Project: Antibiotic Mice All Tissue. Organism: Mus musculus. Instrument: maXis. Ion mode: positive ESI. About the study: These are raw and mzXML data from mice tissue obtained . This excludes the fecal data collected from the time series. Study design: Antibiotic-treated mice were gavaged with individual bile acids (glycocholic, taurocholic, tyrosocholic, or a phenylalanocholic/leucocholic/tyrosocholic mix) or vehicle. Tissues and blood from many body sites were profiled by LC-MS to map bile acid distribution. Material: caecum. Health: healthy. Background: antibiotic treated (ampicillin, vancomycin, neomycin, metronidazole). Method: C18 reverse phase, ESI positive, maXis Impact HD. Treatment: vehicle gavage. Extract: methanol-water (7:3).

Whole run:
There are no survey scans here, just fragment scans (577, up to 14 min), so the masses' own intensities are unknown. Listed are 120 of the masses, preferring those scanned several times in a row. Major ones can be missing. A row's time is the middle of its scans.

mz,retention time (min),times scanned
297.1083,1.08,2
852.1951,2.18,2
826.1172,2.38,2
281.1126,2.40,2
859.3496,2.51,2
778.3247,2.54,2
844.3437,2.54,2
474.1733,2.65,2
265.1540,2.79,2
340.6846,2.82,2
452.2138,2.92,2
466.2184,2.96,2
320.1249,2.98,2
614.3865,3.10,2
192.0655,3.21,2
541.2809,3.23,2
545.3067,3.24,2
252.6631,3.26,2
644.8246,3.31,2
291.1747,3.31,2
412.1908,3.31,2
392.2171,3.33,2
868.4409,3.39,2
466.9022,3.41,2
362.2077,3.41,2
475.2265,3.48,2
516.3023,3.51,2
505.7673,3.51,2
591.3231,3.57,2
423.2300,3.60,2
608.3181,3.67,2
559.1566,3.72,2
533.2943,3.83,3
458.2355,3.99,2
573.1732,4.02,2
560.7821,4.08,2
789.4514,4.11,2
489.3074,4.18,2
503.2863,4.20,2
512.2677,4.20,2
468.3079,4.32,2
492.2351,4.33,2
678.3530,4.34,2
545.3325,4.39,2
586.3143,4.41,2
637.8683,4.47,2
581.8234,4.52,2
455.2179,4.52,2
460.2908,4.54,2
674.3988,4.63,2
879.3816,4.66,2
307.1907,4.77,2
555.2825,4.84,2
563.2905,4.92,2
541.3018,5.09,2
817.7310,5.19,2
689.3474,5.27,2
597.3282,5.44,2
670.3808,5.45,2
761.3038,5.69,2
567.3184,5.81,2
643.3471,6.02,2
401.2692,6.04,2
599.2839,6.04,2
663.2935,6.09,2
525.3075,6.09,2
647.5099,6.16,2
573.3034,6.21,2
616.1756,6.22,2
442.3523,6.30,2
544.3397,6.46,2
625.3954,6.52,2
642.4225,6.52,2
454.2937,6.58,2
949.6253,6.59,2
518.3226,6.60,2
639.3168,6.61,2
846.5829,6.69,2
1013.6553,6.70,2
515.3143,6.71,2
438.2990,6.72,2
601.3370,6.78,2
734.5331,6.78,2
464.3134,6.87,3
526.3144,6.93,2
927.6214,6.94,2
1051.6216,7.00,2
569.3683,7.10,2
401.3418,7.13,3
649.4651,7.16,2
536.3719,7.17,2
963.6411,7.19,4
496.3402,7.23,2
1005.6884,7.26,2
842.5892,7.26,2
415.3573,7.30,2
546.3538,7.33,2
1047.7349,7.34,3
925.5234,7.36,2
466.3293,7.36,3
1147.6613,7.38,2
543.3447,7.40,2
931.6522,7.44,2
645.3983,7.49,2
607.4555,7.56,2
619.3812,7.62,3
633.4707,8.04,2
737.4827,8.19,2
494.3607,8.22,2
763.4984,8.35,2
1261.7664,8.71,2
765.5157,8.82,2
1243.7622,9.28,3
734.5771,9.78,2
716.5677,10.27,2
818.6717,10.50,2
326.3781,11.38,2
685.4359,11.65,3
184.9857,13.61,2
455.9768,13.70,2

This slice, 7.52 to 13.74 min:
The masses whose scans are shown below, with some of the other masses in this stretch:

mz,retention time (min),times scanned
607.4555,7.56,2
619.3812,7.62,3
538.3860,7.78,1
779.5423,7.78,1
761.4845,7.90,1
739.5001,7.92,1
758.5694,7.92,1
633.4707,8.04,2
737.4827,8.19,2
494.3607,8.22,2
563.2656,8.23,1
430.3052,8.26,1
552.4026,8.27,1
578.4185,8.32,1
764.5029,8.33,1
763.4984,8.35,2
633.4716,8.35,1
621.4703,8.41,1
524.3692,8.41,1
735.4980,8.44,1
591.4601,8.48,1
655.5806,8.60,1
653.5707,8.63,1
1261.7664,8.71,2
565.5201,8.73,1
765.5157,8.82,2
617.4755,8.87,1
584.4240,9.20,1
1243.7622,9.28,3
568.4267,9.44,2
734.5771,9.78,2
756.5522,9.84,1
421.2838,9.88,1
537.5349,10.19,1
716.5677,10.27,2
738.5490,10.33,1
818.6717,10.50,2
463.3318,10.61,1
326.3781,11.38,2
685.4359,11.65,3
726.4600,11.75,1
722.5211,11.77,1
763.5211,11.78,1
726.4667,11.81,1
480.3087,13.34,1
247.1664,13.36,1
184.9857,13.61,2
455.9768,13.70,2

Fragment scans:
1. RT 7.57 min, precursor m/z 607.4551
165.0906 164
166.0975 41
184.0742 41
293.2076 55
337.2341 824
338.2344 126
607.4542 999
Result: Best ion formula, uncertain: C34H64NaO7+.
Assigned peaks:
- 165.0906: C10H13O2+
- 293.2076: C16H30NaO3+
- 337.2341: C18H34NaO4+
- 607.4542: C34H64NaO7+ (precursor)

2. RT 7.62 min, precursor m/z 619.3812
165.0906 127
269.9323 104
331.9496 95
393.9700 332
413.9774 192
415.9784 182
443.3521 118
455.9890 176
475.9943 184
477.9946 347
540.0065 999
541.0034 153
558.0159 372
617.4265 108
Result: Best ion formula, uncertain: C33H56NaO9+. This ion alone may not settle the call. Much of the strong signal is not assigned to this ion.

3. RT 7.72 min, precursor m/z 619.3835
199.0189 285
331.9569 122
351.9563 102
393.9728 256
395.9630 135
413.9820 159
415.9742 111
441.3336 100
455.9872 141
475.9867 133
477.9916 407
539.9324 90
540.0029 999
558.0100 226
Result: Best ion formula, uncertain: C33H56NaO9+. This ion alone may not settle the call. Much of the strong signal is not assigned to this ion.

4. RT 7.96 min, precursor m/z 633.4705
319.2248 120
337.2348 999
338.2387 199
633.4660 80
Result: Best ion formula, uncertain: C36H66NaO7+. Confidence 0.71.
Ranked candidates for C36H66O7 [M+Na]+:
- CCCCCC=CCC(O)C(O)CCCCCCCC(=O)OC(CCCCCCCC(=O)O)C(O)CC=CCCCCC (in silico) 0.06
- CCCCCC=CCC(O)C(O)CCCCCCCC(=O)OC(CC=CCCCCC)C(O)CCCCCCCC(=O)O (in silico) 0.03
- CCCCCCC(O)CC=CCCCCCCC(O)C(=O)OC(CCCCCCC=CCC(O)CCCCCC)C(=O)O (in silico) 0.03
- other 0.88
Assigned peaks:
- 337.2348: C18H34NaO4+
- 633.4660: C36H66NaO7+ (precursor)

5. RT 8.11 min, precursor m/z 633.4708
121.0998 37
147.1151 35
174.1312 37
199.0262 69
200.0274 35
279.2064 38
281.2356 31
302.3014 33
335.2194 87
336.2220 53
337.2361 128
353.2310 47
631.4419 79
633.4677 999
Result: Best ion formula, uncertain: C36H66NaO7+. A better scan would help confirm this.

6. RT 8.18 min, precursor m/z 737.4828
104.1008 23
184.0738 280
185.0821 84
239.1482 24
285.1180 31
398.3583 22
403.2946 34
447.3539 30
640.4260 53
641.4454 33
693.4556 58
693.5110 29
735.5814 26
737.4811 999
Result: Best ion formula, uncertain: C38H71N2NaO8P+. This ion alone may not settle the call. Confidence 0.59.
Assigned peaks:
- 447.3539: C25H48N2NaO3+
- 641.4454: C38H62N2O4P+
- 693.4556: C36H67N2NaO7P+ (C2H4O lost)
- 737.4811: C38H71N2NaO8P+ (precursor)

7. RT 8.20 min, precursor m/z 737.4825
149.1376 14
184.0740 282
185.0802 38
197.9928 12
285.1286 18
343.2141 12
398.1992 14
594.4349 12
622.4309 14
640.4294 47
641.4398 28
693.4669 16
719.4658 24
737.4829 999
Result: Best ion formula, uncertain: C38H71N2NaO8P+. This ion alone may not settle the call. Confidence 0.56.
Assigned peaks:
- 184.0740: C5H15NO4P+
- 197.9928: C5H6NNaO4P+
- 640.4294: C33H64NNaO7P+ (C5H7NO lost)
- 737.4829: C38H71N2NaO8P+ (precursor)

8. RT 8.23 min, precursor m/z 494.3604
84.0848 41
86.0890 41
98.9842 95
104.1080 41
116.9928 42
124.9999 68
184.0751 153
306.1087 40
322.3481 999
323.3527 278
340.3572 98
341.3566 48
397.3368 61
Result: Composition C25H53NO6P+; not identified further. A better scan would help confirm this.

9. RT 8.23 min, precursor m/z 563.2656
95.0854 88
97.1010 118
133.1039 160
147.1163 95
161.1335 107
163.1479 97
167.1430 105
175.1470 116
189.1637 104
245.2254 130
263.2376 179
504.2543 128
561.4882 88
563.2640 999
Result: Low-mass fragments fit 167.1430 C11H19O+, 163.1479 C12H19+, 147.1163 C11H15+, 97.1010 C7H13+, 95.0854 C7H11+. Tentative formulas, best first: C28H44NaO8S+ 0.18. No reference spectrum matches.

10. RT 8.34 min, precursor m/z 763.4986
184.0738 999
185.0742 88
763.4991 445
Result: Best ion formula, uncertain: C40H73N2NaO8P+. This ion alone may not settle the call. Confidence 0.68.

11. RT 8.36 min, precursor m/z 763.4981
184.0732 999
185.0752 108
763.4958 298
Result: Best ion formula, uncertain: C40H73N2NaO8P+. This ion alone may not settle the call. Confidence 0.54.

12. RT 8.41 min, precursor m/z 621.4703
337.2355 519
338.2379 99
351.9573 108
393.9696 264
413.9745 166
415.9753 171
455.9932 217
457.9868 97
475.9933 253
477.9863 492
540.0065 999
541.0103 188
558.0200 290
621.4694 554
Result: Best ion formula, uncertain: C35H66NaO7+. A better scan would help confirm this. Much of the strong signal is not assigned to this ion.

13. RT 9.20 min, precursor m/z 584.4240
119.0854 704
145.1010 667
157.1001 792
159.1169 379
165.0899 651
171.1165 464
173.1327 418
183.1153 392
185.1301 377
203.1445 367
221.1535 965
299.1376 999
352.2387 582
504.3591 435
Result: Low-mass fragments fit 173.1327 C13H17+, 171.1165 C13H15+, 159.1169 C12H15+, 145.1010 C11H13+, 119.0854 C9H11+. Formula: undetermined. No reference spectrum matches.

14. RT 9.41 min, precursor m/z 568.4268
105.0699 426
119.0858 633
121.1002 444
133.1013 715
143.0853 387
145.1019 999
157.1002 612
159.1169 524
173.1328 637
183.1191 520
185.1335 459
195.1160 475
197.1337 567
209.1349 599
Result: Low-mass fragments fit 173.1328 C13H17+, 159.1169 C12H15+, 157.1002 C12H13+, 143.0853 C11H11+, 133.1013 C10H13+, 119.0858 C9H11+, 105.0699 C8H9+. Formula: undetermined. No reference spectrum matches.

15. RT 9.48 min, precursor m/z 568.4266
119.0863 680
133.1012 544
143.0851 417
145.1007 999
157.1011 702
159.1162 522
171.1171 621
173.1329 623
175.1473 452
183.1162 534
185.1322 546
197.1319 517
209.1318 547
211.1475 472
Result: Low-mass fragments fit 173.1329 C13H17+, 171.1171 C13H15+, 159.1162 C12H15+, 157.1011 C12H13+, 145.1007 C11H13+, 143.0851 C11H11+, 133.1012 C10H13+. Formula: undetermined. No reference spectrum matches.

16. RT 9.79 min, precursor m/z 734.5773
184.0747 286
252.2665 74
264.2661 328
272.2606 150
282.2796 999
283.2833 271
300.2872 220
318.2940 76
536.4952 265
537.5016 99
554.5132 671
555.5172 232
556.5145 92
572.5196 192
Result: Probably HexCer 34:0;O4, C40H79NO10, as [M+H]+. A better scan would help confirm this. Confidence 0.72.
Assigned peaks:
- 184.0747: C12H10NO+
- 282.2796: C18H36NO+
- 536.4952: C38H64O+•
- 537.5016: C38H65O+
- 554.5132: C34H68NO4+

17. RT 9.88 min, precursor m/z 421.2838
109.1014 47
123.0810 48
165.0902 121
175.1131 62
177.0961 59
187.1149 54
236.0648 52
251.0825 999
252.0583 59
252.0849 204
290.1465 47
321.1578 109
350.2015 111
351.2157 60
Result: Best ion formula, uncertain: C27H37N2O2+. A better scan would help confirm this.

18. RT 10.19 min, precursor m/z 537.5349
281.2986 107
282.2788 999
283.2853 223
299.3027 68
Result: [M+H]+ of C34H68N2O2; a weak lead is N-[2-(hexadecanoylamino)ethyl]hexadecanamide, CCCCCCCCCCCCCCCC(=O)NCCNC(=O)CCCCCCCCCCCCCCC or something close to it. Confidence 0.59. Class: Fatty Acyls. A better scan would help confirm this.
Assigned peaks:
- 282.2788: C18H36NO+

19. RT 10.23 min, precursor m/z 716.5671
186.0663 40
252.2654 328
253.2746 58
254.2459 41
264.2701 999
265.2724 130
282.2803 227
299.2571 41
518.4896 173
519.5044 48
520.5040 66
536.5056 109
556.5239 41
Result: Composition C40H78NO9+; not identified further. A better scan would help confirm this.

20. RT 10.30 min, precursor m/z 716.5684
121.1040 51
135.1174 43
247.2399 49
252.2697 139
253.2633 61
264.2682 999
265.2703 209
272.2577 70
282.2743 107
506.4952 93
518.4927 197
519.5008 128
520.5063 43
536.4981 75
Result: Tentatively the lipid HexCer 34:1;O3 (C40H77NO9, [M+H]+). Confidence 0.70.
Assigned peaks:
- 135.1174: C10H15+
- 264.2682: C18H34N+
- 272.2577: C16H34NO2+
- 518.4927: C34H64NO2+

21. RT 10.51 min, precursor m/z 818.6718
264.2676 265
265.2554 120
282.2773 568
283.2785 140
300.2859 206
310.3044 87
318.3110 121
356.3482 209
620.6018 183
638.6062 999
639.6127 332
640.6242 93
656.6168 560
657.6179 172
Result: Precursor loses C6H10O5 to 656.6168, C6H12O6 to 638.6062. Formula: undetermined. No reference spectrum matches.

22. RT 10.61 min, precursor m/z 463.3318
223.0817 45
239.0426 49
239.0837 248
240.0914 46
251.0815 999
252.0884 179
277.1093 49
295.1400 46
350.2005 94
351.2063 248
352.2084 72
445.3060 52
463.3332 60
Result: [M+H]+ of C30H42N2O2; a weak lead is 1,4-bis(octylamino)anthracene-9,10-dione, CCCCCCCCNc1ccc(NCCCCCCCC)c2c1C(=O)c1ccccc1C2=O or something close to it. Confidence 0.52. Class: Anthracenes. A better scan would help confirm this.
Assigned peaks:
- 251.0815: C15H11N2O2+
- 252.0884: C15H12N2O2+•
- 351.2063: C22H27N2O2+
- 463.3332: C30H43N2O2+ (precursor)

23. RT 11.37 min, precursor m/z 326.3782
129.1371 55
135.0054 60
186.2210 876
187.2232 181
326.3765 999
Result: [M]+ of C22H48N; a weak lead is Didecyl-dimethylammonium, CCCCCCCCCC[N+](C)(C)CCCCCCCCCC or something close to it. Confidence 0.68.
Assigned peaks:
- 186.2210: C12H28N+
- 326.3765: C22H48N+ (precursor)

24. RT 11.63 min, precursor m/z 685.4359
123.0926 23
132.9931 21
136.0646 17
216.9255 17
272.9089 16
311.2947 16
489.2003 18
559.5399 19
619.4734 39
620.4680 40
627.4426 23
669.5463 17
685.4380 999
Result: Best ion formula, uncertain: C42H63NaO4P+. This ion alone may not settle the call.

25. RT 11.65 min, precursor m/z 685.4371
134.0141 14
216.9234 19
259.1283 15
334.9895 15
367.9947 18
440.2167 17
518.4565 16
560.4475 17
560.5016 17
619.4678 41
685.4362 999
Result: Best ion formula, uncertain: C42H63NaO4P+. This ion alone may not settle the call.

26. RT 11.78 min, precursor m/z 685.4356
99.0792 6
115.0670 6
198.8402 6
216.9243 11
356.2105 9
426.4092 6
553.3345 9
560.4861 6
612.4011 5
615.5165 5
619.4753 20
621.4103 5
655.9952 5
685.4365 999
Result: Best ion formula, uncertain: C42H63NaO4P+. This ion alone may not settle the call.

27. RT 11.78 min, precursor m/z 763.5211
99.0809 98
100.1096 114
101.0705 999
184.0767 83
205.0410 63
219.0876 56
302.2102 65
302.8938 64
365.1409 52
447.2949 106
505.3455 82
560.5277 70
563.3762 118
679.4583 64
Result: Low-mass fragments fit 101.0705 C4H9N2O+, 99.0809 C6H11O+. Formula: undetermined. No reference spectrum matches.

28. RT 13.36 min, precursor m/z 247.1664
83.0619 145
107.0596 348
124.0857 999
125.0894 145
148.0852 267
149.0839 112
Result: Best ion formula, uncertain: C12H19N6+. A better scan would help confirm this.

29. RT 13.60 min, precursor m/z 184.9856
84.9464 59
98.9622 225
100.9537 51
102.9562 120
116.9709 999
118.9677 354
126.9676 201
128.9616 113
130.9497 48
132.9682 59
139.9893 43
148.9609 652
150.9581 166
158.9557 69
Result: Reads as inorganic or metal-containing ion. Confidence 0.80.

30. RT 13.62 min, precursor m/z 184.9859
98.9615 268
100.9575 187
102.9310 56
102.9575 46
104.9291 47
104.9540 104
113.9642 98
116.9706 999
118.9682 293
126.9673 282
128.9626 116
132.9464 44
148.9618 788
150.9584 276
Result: Reads as inorganic or metal-containing ion. Confidence 0.80.

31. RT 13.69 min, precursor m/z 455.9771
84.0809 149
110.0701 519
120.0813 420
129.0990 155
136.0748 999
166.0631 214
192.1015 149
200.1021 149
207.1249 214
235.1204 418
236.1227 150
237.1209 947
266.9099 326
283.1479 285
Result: Low-mass fragments fit 84.0809 C5H10N+. Formula: undetermined. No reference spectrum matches.

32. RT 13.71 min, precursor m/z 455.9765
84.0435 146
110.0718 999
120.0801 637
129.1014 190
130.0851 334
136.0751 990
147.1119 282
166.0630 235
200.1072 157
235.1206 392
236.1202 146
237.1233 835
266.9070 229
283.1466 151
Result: Low-mass fragments fit 147.1119 C6H15N2O2+, 84.0435 C4H6NO+. Formula: undetermined. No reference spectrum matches.

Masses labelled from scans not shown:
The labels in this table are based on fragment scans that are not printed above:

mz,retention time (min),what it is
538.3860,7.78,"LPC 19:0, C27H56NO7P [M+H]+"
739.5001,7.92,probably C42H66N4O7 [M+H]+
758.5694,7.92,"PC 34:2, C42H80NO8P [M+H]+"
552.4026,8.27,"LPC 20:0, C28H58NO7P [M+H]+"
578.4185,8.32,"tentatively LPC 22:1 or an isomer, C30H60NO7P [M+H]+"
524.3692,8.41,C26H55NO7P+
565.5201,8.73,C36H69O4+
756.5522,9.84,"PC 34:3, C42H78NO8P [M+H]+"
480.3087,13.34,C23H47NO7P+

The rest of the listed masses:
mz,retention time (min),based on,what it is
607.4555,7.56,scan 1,tentatively C34H64NaO7+
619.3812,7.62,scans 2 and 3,tentatively C33H56NaO9+ (the spectrum may be mixed)
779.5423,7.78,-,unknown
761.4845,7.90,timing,probably [M+Na]+ of the molecule that gives 739.5001 (C42H66N4O7)
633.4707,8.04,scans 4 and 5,tentatively C36H66NaO7+
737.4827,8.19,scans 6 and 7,tentatively C38H71N2NaO8P+
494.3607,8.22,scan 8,probably C25H53NO6P+
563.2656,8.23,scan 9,unknown
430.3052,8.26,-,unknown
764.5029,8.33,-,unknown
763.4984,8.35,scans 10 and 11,tentatively C40H73N2NaO8P+
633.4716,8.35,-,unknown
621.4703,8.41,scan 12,tentatively C35H66NaO7+ (the spectrum may be mixed)
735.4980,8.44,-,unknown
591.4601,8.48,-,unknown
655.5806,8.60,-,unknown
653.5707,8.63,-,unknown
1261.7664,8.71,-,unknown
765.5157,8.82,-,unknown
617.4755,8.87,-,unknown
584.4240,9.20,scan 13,unknown
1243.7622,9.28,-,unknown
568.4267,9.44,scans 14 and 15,unknown
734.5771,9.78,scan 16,"likely HexCer 34:0;O4, C40H79NO10 [M+H]+"
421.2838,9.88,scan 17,tentatively C27H37N2O2+
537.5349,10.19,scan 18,"tentatively N-[2-(hexadecanoylamino)ethyl]hexadecanamide or an isomer, C34H68N2O2 [M+H]+, usually a lab contaminant"
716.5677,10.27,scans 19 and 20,"tentatively HexCer 34:1;O3, C40H77NO9 [M+H]+"
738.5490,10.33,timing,probably [M+Na]+ of the molecule that gives 716.5677 (tentatively HexCer 34:1;O3)
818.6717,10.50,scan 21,unknown
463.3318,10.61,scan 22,"tentatively 1,4-bis(octylamino)anthracene-9,10-dione or an isomer, C30H42N2O2 [M+H]+, usually a lab contaminant"
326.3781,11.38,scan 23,"tentatively Didecyl-dimethylammonium or an isomer, C22H48N [M]+, usually a lab contaminant"
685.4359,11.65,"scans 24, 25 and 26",tentatively C42H63NaO4P+
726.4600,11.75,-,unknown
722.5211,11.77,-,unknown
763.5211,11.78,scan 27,unknown
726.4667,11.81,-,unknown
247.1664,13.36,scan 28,tentatively C12H19N6+
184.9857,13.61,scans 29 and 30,probably an inorganic or metal-containing ion
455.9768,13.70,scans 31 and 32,unknown

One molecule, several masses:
- At 7.92 min, 2 masses probably come from one molecule, C42H66N4O7: 739.5001 [M+H]+ and 761.4845 [M+Na]+.
- At 10.27 min, 2 masses probably come from one molecule, tentatively HexCer 34:1;O3 (C40H77NO9): 716.5677 [M+H]+ and 738.5490 [M+Na]+.